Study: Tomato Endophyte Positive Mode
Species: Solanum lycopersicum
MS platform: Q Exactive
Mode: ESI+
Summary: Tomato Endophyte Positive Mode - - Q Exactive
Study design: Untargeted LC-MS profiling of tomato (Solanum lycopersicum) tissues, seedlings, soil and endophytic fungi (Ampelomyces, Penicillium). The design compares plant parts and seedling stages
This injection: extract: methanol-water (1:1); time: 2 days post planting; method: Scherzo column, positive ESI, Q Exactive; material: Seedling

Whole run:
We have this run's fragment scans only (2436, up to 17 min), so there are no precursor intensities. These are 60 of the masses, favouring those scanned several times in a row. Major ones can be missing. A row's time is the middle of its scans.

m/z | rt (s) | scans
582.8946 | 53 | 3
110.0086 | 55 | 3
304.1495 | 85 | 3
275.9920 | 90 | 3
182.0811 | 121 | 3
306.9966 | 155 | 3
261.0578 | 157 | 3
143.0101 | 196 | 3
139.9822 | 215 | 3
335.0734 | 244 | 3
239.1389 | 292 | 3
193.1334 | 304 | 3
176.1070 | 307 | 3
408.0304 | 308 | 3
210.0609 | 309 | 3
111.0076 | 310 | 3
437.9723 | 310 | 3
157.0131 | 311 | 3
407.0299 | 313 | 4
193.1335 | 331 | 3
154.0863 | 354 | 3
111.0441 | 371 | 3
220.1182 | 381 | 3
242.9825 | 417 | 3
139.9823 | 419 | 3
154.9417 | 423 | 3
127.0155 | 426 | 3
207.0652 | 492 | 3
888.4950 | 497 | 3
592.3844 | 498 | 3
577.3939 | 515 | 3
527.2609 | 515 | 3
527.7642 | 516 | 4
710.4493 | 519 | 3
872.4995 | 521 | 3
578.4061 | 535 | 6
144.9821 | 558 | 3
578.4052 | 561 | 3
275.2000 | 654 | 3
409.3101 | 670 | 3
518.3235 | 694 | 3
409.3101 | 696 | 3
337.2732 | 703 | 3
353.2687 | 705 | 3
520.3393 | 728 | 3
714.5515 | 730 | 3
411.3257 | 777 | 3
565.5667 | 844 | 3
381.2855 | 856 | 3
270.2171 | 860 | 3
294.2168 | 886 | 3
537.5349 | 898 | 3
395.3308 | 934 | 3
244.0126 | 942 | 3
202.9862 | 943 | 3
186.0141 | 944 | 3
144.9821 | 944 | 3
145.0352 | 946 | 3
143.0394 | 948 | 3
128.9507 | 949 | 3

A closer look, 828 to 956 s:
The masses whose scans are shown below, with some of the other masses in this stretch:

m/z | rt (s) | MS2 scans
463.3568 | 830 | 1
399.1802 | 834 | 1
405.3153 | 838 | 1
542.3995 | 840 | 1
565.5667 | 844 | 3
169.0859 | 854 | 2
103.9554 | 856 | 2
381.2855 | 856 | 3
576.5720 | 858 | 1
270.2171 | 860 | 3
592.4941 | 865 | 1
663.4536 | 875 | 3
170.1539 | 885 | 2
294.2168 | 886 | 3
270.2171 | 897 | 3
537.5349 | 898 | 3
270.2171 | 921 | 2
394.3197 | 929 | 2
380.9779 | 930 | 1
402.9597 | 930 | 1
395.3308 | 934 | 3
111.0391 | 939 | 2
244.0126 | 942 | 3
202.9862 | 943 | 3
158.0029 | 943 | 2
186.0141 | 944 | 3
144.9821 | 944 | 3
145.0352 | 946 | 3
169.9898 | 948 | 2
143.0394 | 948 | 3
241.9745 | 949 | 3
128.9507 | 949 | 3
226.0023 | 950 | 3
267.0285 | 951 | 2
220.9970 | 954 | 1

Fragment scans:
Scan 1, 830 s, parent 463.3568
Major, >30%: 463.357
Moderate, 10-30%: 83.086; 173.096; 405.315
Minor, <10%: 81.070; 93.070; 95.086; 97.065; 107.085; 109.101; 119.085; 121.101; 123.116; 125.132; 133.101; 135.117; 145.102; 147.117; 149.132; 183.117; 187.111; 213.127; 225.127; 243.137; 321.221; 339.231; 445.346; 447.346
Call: Ion formula probably C32H47O2+.

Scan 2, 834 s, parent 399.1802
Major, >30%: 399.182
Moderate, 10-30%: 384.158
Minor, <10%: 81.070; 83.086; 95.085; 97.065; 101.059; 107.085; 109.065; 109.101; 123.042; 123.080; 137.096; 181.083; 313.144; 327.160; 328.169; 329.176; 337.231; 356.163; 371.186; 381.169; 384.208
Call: Neutral losses: CO to 371.186. Fragments with one fitting formula: 109.101 C8H13+, 107.085 C8H11+, 95.085 C7H11+. Candidate ion formulas, none certain: C23H27O6+, score 0.89. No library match.

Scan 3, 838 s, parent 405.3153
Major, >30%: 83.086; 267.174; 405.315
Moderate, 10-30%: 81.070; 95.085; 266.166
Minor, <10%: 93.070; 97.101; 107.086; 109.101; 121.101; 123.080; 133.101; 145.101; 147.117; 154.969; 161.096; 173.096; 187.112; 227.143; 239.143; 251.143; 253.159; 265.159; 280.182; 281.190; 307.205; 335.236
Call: Fragments with one fitting formula: 109.101 C8H13+, 107.086 C8H11+, 95.085 C7H11+, 83.086 C6H11+, 81.070 C6H9+. Candidate ion formulas, none certain: C29H41O+, score 0.84. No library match.

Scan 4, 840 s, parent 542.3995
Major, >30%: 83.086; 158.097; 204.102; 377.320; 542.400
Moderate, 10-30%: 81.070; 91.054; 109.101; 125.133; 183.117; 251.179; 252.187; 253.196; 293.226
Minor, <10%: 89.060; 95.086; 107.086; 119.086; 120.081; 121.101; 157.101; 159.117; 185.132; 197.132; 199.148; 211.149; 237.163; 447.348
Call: Fragments with one fitting formula: 158.097 C11H12N+, 125.133 C9H17+, 91.054 C7H7+, 83.086 C6H11+, 81.070 C6H9+. Candidate ion formulas, none certain: C37H52NO2+, score 0.66. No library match.

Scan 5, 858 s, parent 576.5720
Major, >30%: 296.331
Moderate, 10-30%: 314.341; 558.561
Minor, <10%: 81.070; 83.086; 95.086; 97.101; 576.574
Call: Ion formula C38H74NO2+; adduct and structure open.

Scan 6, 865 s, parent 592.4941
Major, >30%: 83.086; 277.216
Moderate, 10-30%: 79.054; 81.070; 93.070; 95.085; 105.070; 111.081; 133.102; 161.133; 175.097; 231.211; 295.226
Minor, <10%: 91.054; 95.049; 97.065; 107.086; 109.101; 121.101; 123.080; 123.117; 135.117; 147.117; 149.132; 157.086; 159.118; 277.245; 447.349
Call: Ion C36H66NO5+, likely [M+NH4]+ of C36H62O5; structure open.

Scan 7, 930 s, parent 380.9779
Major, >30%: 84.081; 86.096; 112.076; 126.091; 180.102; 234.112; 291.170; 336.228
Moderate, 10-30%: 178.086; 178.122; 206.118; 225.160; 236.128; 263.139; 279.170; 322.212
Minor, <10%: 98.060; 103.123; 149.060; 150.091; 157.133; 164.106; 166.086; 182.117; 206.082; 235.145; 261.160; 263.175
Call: Fragments with one fitting formula: 103.123 C5H15N2+, 86.096 C5H12N+, 84.081 C5H10N+. Formula: undetermined. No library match.

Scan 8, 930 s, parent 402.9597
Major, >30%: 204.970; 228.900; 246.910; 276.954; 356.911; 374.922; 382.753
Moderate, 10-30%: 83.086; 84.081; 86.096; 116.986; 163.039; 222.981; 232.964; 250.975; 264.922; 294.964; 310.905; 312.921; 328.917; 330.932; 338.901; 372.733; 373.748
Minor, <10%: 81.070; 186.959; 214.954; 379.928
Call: Reads as inorganic or metal-containing ion.

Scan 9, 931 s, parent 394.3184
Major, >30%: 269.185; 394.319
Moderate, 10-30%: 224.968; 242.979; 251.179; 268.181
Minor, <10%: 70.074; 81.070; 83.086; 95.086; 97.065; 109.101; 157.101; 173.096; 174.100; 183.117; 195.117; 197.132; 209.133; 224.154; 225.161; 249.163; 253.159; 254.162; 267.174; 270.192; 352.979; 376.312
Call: Fragments with one fitting formula: 157.101 C12H13+, 109.101 C8H13+, 95.086 C7H11+, 83.086 C6H11+, 81.070 C6H9+. Formula: undetermined. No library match.

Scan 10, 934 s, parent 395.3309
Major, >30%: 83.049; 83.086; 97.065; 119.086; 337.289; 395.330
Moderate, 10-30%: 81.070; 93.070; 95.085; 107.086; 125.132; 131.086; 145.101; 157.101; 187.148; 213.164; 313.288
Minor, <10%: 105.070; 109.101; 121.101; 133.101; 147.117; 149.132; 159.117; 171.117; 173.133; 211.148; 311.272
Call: Ion formula C28H43O+; adduct and structure open. Likely class: Steroids and steroid derivatives.

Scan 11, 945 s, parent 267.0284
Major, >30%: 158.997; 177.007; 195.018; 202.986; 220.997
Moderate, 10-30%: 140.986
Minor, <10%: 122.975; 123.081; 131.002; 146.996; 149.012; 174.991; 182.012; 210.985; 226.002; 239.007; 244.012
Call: Reads as metal adduct ion.

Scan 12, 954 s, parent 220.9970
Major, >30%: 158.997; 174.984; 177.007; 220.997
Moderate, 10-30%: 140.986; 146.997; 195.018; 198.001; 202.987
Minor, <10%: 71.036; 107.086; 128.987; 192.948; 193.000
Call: Reads as metal adduct ion.

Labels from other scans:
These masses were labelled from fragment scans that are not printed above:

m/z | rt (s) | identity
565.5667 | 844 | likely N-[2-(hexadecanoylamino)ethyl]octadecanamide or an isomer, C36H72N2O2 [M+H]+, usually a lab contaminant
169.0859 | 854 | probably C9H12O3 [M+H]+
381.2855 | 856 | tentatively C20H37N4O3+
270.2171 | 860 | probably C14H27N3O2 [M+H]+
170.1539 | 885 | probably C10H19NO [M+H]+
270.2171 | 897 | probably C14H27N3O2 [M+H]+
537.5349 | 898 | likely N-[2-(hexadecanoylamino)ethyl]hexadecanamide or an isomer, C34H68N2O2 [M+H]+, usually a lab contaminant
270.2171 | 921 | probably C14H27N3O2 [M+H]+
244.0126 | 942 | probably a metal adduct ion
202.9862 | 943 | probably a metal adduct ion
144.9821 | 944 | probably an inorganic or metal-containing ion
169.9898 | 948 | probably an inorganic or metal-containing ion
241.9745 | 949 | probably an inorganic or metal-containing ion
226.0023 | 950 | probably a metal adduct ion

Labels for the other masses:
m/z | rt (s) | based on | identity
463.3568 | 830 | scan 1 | tentatively C32H47O2+
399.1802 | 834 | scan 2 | not assigned
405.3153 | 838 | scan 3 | not assigned
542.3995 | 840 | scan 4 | not assigned
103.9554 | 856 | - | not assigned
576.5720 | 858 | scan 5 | C38H74NO2+
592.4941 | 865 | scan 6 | probably C36H62O5 [M+NH4]+
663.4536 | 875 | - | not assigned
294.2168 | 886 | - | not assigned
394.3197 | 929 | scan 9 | not assigned
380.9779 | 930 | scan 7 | not assigned
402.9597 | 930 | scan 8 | probably an inorganic or metal-containing ion
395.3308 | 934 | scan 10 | C28H43O+
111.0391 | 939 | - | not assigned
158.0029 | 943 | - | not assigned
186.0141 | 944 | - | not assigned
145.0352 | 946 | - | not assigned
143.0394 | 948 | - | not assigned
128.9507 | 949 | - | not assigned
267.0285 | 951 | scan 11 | probably a metal adduct ion
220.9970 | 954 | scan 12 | probably a metal adduct ion